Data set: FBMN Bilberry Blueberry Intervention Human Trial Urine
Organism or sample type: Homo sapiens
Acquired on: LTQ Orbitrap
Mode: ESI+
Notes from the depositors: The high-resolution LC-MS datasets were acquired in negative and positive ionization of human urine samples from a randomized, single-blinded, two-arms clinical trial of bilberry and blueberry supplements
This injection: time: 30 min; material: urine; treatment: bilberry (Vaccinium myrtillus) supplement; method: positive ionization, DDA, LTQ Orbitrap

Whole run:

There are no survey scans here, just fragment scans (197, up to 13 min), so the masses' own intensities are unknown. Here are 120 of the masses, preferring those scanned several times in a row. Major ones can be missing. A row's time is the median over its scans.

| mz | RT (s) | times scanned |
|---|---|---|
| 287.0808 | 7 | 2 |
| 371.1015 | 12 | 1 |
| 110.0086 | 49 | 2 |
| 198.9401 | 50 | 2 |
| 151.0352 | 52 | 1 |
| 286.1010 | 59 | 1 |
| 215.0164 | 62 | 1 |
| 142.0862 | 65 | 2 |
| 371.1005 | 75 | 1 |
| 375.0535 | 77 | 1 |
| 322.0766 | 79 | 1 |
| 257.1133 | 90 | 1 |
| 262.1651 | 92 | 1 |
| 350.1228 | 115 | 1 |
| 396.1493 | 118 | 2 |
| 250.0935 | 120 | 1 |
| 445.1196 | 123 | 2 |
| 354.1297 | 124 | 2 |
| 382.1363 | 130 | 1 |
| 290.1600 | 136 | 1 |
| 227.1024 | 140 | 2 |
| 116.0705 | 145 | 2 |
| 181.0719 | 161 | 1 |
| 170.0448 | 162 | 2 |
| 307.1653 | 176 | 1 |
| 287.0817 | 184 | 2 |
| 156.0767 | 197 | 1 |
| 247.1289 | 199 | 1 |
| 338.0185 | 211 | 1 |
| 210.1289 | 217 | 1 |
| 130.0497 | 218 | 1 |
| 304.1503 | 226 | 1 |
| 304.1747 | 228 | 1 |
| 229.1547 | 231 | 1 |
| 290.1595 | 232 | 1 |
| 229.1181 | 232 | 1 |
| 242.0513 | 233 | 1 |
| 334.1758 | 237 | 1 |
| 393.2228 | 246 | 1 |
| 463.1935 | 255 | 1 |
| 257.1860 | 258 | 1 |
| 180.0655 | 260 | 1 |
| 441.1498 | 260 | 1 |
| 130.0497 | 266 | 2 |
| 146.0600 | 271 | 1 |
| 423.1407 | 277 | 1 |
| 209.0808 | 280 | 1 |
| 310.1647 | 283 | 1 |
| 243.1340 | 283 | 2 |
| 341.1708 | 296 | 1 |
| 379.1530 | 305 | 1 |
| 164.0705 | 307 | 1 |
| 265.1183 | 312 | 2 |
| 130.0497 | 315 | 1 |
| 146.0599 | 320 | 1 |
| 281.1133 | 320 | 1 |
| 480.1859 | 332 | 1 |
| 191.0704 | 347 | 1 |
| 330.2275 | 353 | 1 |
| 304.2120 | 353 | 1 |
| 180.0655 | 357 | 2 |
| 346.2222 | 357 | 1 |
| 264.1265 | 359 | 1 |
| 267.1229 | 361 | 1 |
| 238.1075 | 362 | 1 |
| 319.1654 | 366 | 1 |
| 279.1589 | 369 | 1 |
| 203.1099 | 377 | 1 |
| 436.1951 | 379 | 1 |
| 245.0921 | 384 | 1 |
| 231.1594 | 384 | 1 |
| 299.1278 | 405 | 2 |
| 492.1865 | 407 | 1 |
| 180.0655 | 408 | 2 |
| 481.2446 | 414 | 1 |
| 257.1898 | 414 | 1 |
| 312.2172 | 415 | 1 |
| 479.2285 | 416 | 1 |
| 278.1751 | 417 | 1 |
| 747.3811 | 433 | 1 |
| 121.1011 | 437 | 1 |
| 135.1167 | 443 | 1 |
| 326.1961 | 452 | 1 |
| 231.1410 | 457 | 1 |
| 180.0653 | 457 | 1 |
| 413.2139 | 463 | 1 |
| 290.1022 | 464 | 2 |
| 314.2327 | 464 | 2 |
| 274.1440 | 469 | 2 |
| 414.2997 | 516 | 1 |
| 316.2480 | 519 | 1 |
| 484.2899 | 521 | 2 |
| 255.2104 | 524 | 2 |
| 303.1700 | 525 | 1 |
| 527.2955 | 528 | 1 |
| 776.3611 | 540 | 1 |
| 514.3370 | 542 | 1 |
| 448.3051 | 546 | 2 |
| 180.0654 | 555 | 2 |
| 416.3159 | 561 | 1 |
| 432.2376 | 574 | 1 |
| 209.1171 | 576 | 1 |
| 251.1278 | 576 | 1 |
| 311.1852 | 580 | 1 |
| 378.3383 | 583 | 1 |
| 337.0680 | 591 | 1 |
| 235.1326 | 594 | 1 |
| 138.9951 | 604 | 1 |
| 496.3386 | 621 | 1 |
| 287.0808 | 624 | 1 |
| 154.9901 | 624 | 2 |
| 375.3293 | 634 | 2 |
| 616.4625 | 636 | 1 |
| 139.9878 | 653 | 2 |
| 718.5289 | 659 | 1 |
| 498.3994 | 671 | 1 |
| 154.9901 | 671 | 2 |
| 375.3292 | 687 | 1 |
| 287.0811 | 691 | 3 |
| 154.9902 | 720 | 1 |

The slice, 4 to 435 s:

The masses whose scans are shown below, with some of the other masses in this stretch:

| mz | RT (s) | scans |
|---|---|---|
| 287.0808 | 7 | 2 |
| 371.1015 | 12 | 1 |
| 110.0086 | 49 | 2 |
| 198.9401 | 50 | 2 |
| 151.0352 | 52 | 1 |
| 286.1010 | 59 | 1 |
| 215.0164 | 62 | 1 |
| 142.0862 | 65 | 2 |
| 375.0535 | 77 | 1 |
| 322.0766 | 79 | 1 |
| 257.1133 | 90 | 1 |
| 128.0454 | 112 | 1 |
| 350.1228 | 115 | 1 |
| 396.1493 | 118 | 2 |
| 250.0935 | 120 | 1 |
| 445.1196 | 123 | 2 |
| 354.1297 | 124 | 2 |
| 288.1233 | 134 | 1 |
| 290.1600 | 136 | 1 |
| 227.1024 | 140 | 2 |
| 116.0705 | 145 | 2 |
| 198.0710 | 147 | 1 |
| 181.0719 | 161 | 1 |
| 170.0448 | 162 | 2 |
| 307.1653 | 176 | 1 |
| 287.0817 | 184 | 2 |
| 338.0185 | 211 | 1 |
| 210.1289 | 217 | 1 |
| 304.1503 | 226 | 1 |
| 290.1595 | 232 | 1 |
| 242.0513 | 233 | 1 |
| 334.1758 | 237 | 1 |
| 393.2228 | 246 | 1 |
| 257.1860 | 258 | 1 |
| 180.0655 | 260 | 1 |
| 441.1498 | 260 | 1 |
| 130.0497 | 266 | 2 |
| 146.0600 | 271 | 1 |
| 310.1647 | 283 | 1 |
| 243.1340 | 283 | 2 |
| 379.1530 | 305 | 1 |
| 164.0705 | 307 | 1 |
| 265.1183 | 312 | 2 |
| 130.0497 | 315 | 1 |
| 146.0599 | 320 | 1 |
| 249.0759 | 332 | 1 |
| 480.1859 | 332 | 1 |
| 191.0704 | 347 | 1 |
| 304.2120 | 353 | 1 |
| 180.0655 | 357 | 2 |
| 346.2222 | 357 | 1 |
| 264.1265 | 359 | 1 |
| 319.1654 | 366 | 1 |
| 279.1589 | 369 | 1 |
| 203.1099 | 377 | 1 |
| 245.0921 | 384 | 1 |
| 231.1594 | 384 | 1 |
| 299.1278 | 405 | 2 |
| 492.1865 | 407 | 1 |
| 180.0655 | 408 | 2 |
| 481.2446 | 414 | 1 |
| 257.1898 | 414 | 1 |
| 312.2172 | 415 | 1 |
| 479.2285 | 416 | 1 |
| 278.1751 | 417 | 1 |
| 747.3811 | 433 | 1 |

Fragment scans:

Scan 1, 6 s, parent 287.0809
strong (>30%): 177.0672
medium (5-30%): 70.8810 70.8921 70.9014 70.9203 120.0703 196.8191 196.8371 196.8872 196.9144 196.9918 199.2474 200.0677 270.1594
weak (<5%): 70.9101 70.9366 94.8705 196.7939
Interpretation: Ion formula probably C9H21O6P2+. This scan alone may not settle the call. Confidence 0.72.
Ranked candidates for C9H20O6P2 [M+H]+: CCC1(COP(C)(=O)OC)COP(C)(=O)OC1, p=24%; something else, p=76%
Assigned peaks: 177.0672 C7H14O3P+

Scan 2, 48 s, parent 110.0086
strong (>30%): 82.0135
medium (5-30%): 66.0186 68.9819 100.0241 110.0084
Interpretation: Likely magnesium adduct ion: MgC3H4NO2+. Confidence 0.71.

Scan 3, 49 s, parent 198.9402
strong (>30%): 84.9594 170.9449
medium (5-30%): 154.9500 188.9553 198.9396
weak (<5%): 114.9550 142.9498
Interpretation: Likely inorganic or metal-containing ion. Confidence 0.80.

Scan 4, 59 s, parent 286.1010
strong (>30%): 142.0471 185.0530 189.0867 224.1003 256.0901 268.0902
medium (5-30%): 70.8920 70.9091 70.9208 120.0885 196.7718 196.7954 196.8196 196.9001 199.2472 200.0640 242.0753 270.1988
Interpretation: Losses from the precursor: H2O to 268.0902, CH2O to 256.0901.

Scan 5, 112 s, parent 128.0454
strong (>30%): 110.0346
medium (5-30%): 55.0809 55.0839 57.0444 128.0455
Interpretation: Ion C4H6N3O2+, likely [M+H]+ of C4H5N3O2; structure open. Confidence 0.94.
Ranked candidates for C4H5N3O2 [M+H]+: 5-amino-1H-pyrazole-4-carboxylic acid, Nc1[nH]ncc1C(=O)O, p=37%; 4-amino-1H-imidazole-5-carboxylic acid, Nc1nc[nH]c1C(=O)O, p=4%; something else, p=59%
Assigned peaks: 57.0444 C2H5N2+; 110.0346 C4H4N3O+; 128.0455 precursor

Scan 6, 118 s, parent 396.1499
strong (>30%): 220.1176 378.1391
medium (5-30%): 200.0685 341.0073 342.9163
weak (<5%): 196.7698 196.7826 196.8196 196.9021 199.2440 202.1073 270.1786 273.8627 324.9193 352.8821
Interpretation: Ion formula probably C15H26NO11+. This scan alone may not settle the call. Confidence 0.87.
Assigned peaks: 202.1073 C9H16NO4+; 220.1176 C9H18NO5+; 378.1391 C15H24NO10+

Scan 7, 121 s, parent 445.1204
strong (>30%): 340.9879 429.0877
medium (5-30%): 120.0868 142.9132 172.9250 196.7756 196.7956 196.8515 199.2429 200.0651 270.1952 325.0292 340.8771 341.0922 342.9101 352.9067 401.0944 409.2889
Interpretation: Likely siloxane background ion. This scan alone may not settle the call. Confidence 0.93.

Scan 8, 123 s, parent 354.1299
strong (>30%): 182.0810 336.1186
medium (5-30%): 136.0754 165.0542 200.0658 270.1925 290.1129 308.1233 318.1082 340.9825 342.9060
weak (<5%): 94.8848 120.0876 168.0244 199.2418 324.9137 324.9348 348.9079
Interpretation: Tentatively Asp-Gly-Tyr, NC(CC(=O)O)C(=O)NCC(=O)NC(Cc1ccc(O)cc1)C(=O)O or a related isomer (C15H19N3O7, [M+H]+). Confidence 0.59.
Assigned peaks: 136.0754 C8H10NO+; 165.0542 C9H9O3+; 182.0810 C9H12NO3+; 200.0658 C7H10N3O4+; 290.1129 C14H16N3O4+; 308.1233 C14H18N3O5+; 318.1082 C15H16N3O5+; 336.1186 C15H18N3O6+

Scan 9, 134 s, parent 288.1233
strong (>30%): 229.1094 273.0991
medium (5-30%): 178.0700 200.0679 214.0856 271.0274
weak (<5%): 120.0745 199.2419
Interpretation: The ion is C16H18NO4+. Confidence 1.00.
Assigned peaks: 214.0856 C13H12NO2+; 229.1094 C14H15NO2+•; 273.0991 C15H15NO4+•

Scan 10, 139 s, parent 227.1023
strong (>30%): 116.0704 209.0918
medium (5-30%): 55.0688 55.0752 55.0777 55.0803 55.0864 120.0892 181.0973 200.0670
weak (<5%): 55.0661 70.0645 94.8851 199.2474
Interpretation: Ion C10H15N2O4+, likely [M+H]+ of C10H14N2O4; structure open. Confidence 0.96.
Assigned peaks: 70.0645 C4H8N+; 116.0704 C5H10NO2+; 181.0973 C9H13N2O2+; 209.0918 C10H13N2O3+

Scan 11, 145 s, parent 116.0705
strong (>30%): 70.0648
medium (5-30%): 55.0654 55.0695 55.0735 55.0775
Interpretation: Tentatively Proline, O=C(O)C1CCCN1 (C5H9NO2, [M+H]+).

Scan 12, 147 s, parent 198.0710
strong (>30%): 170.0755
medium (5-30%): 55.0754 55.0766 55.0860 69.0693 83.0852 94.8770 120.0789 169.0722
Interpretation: Losses from the precursor: CO to 170.0755.

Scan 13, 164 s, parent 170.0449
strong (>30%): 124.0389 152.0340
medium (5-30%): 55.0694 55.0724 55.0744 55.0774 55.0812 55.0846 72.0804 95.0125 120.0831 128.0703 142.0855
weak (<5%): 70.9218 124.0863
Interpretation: Ion C7H8NO4+, likely [M+H]+ of C7H7NO4; structure open. This scan alone may not settle the call. Confidence 0.91.
Ranked candidates for C7H7NO4 [M+H]+: N-(2-furoyl)glycine, O=C(O)CNC(=O)c1ccco1, p=21%; 3,5-Dihydroxyanthranilic acid, Nc1c(O)cc(O)cc1C(=O)O, p=4%; something else, p=75%
Assigned peaks: 95.0125 C5H3O2+; 124.0389 C6H6NO2+; 152.0340 C7H6NO3+

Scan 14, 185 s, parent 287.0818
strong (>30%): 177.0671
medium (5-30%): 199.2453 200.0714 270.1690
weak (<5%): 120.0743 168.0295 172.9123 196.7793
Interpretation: Ion formula probably C9H21O6P2+. This scan alone may not settle the call. Confidence 0.68.
Ranked candidates for C9H20O6P2 [M+H]+: CCC1(COP(C)(=O)OC)COP(C)(=O)OC1, p=24%; something else, p=76%
Assigned peaks: 177.0671 C7H14O3P+

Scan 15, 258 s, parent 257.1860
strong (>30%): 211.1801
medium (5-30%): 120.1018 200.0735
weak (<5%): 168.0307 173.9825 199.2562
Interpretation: Ion formula probably C13H25N2O3+. Confidence 0.81.
Assigned peaks: 120.1018 C5H14NO2+; 211.1801 C12H23N2O+

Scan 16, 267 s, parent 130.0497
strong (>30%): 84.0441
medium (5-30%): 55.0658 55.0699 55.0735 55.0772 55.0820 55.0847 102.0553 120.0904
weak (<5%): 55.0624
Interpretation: Ion C5H8NO3+, likely [M+H]+ of C5H7NO3; structure open. Confidence 0.81.
Ranked candidates: Pyroglutamic acid, O=C1CCC(C(=O)O)N1 as [M+H]+, p=13%; 4-hydroxy-2,3-dihydro-1H-pyrrole-2-carboxylic acid, O=C(O)C1CC(O)=CN1 as [M+H]+, p=13%; glutamic acid, NC(CCC(=O)O)C(=O)O as [M+H-H2O]+, p=3%; something else, p=71%
Assigned peaks: 84.0441 C4H6NO+; 102.0553 C4H8NO2+

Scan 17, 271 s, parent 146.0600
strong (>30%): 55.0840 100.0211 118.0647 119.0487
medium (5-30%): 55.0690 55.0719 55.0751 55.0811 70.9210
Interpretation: The ion is C9H8NO+. Confidence 0.97.
Assigned peaks: 118.0647 C8H8N+; 119.0487 C8H7O+

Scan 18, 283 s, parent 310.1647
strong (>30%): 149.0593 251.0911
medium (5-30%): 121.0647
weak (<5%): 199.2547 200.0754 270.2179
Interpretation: The ion is C16H24NO5+. Confidence 0.97.
Assigned peaks: 121.0647 C8H9O+; 149.0593 C9H9O2+; 251.0911 C13H15O5+

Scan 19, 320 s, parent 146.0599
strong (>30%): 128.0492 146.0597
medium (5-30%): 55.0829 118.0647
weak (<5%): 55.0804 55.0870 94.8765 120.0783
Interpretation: The ion is C9H8NO+. Confidence 1.00.
Assigned peaks: 118.0647 C8H8N+; 128.0492 C9H6N+; 146.0597 precursor

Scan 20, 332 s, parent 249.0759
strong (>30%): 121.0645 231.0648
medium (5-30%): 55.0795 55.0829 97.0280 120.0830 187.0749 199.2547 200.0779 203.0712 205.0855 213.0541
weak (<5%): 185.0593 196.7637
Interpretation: Ion C13H13O5+, likely [M+H]+ of C13H12O5; structure open. Confidence 0.85.
Assigned peaks: 97.0280 C5H5O2+; 121.0645 C8H9O+; 185.0593 C12H9O2+; 187.0749 C12H11O2+; 205.0855 C12H13O3+; 213.0541 C13H9O3+; 231.0648 C13H11O4+

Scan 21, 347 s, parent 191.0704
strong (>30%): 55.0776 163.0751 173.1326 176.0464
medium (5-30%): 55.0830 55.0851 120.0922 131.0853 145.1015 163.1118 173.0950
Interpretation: Ion formula probably C11H11O3+. The call may need more than this one scan. Some main peaks are unassigned, so the spectrum may be mixed.

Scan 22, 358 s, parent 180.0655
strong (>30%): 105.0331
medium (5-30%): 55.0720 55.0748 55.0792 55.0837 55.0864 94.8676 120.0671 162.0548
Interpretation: Tentatively Hippuric acid, O=C(O)CNC(=O)c1ccccc1 or a related isomer (C9H9NO3, [M+H]+). Confidence 0.64. Likely class: Benzene and substituted derivatives.
Ranked candidates for C9H9NO3 [M+H]+: Hippuric acid, O=C(O)CNC(=O)c1ccccc1, p=39%; something else, p=61%
Assigned peaks: 105.0331 C7H5O+; 162.0548 C9H8NO2+

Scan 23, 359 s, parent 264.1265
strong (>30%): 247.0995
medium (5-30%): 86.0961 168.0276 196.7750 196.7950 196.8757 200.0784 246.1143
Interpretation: Ion formula probably C11H22NO4S+. Confidence 0.82.
Assigned peaks: 86.0961 C5H12N+; 246.1143 C11H20NO3S+; 247.0995 C11H19O4S+

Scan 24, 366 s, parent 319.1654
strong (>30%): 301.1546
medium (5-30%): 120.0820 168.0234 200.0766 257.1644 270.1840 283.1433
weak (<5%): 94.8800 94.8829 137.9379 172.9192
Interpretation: Losses from the precursor: H2O to 301.1546, 2 H2O to 283.1433. Formula candidates: C17H23N2O4+ 0.54. Top candidate: [M+H]+ of C17H22N2O4. Under C17H23N2O4+: assigned ions: 301.1546 C17H21N2O3+, 283.1433 C17H19N2O2+, 257.1644 C16H21N2O+.

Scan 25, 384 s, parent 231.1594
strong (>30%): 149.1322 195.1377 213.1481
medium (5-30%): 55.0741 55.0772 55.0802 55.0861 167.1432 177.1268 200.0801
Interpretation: Ion C12H23O4+, likely [M+H]+ of C12H22O4; structure open. Confidence 0.97.
Assigned peaks: 149.1322 C11H17+; 167.1432 C11H19O+; 177.1268 C12H17O+; 195.1377 C12H19O2+; 213.1481 C12H21O3+

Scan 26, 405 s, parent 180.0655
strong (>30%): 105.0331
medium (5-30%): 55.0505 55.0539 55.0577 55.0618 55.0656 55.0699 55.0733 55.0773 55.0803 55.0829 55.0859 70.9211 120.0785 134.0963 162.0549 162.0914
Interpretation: The ion is C9H10NO3+. This scan alone may not settle the call. Some main peaks are unassigned, so the spectrum may be mixed.

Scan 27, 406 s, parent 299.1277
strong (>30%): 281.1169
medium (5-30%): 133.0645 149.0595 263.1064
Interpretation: The ion is C18H19O4+. Confidence 1.00.
Assigned peaks: 133.0645 C9H9O+; 149.0595 C9H9O2+; 263.1064 C18H15O2+; 281.1169 C18H17O3+

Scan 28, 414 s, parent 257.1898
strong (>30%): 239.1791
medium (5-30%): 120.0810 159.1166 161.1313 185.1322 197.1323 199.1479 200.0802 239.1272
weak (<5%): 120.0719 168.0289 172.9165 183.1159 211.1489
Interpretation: The ion is C18H25O+. Confidence 1.00.
Ranked candidates for C18H24O [M+H]+: CC12CC=C3C4=C(CCCC4)CCC3C1CCC2=O, p=21%; CC12CCC3C(C=C4C=CCCC43C)C1CCC2=O, p=5%; Cc1ccc2c(c1)C1(C)CCCC(C)(C=O)C1CC2, p=3%; something else, p=71%
Assigned peaks: 159.1166 C12H15+; 161.1313 C12H17+; 183.1159 C14H15+; 185.1322 C14H17+; 197.1323 C15H17+; 199.1479 C15H19+; 239.1791 C18H23+

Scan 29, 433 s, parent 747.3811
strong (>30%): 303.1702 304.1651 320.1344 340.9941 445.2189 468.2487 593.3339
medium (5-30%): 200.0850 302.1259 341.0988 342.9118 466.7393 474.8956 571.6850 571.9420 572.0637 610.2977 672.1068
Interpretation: Formula candidates: C40H56N2NaO10+ 0.08.

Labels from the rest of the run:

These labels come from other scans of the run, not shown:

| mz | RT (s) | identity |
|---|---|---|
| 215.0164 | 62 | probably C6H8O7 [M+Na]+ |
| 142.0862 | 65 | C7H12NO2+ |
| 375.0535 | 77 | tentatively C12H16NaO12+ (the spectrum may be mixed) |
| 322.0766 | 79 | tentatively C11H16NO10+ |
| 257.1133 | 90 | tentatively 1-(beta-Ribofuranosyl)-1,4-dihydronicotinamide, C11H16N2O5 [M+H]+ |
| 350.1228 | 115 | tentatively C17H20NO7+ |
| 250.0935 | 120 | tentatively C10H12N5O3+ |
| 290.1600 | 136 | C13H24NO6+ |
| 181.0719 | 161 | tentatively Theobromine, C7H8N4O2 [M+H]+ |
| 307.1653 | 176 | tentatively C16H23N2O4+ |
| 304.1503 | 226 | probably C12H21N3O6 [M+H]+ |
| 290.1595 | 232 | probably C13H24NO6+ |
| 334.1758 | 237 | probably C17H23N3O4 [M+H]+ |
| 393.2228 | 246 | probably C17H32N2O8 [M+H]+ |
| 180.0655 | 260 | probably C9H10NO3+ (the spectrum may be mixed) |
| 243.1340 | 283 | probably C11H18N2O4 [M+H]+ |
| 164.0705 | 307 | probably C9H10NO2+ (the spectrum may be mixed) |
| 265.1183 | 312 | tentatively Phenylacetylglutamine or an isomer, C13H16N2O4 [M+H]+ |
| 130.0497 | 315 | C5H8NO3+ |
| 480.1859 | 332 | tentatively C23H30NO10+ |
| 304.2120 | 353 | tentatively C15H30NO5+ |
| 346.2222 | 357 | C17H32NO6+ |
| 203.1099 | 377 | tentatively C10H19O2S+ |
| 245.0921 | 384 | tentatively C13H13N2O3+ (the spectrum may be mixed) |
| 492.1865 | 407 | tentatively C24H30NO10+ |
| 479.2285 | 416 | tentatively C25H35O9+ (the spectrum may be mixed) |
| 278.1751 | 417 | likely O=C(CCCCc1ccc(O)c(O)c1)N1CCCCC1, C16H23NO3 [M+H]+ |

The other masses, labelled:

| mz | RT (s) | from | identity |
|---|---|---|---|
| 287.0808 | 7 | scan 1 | tentatively C9H21O6P2+ |
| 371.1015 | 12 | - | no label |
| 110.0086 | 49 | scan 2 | probably a magnesium adduct ion |
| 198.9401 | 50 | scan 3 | probably an inorganic or metal-containing ion |
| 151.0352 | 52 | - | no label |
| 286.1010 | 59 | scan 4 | no label |
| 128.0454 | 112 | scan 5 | probably C4H5N3O2 [M+H]+ |
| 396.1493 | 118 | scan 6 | tentatively C15H26NO11+ |
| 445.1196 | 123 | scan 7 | probably a siloxane background ion |
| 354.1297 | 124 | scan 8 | tentatively Asp-Gly-Tyr or an isomer, C15H19N3O7 [M+H]+ |
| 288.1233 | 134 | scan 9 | C16H18NO4+ |
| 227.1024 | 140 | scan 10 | probably C10H14N2O4 [M+H]+ |
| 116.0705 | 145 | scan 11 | tentatively Proline, C5H9NO2 [M+H]+ |
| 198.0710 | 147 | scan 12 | no label |
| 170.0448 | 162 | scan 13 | probably C7H7NO4 [M+H]+ |
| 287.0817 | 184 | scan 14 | tentatively C9H21O6P2+ |
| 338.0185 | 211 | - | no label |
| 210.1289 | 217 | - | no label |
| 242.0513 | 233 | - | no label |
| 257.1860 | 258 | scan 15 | tentatively C13H25N2O3+ |
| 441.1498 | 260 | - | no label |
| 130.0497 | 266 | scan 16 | probably C5H7NO3 [M+H]+ |
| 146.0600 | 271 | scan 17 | C9H8NO+ |
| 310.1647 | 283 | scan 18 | C16H24NO5+ |
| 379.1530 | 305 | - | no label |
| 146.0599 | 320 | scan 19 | C9H8NO+ |
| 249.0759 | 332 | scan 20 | probably C13H12O5 [M+H]+ |
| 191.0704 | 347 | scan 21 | tentatively C11H11O3+ (the spectrum may be mixed) |
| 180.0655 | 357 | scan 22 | tentatively Hippuric acid or an isomer, C9H9NO3 [M+H]+ |
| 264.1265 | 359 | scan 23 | tentatively C11H22NO4S+ |
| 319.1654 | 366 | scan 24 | no label |
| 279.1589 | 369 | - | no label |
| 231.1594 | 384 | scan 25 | probably C12H22O4 [M+H]+ |
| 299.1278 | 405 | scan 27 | C18H19O4+ |
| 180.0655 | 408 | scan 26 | probably C9H10NO3+ (the spectrum may be mixed) |
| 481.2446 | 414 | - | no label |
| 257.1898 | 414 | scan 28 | C18H25O+ |
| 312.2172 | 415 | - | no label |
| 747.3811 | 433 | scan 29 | no label |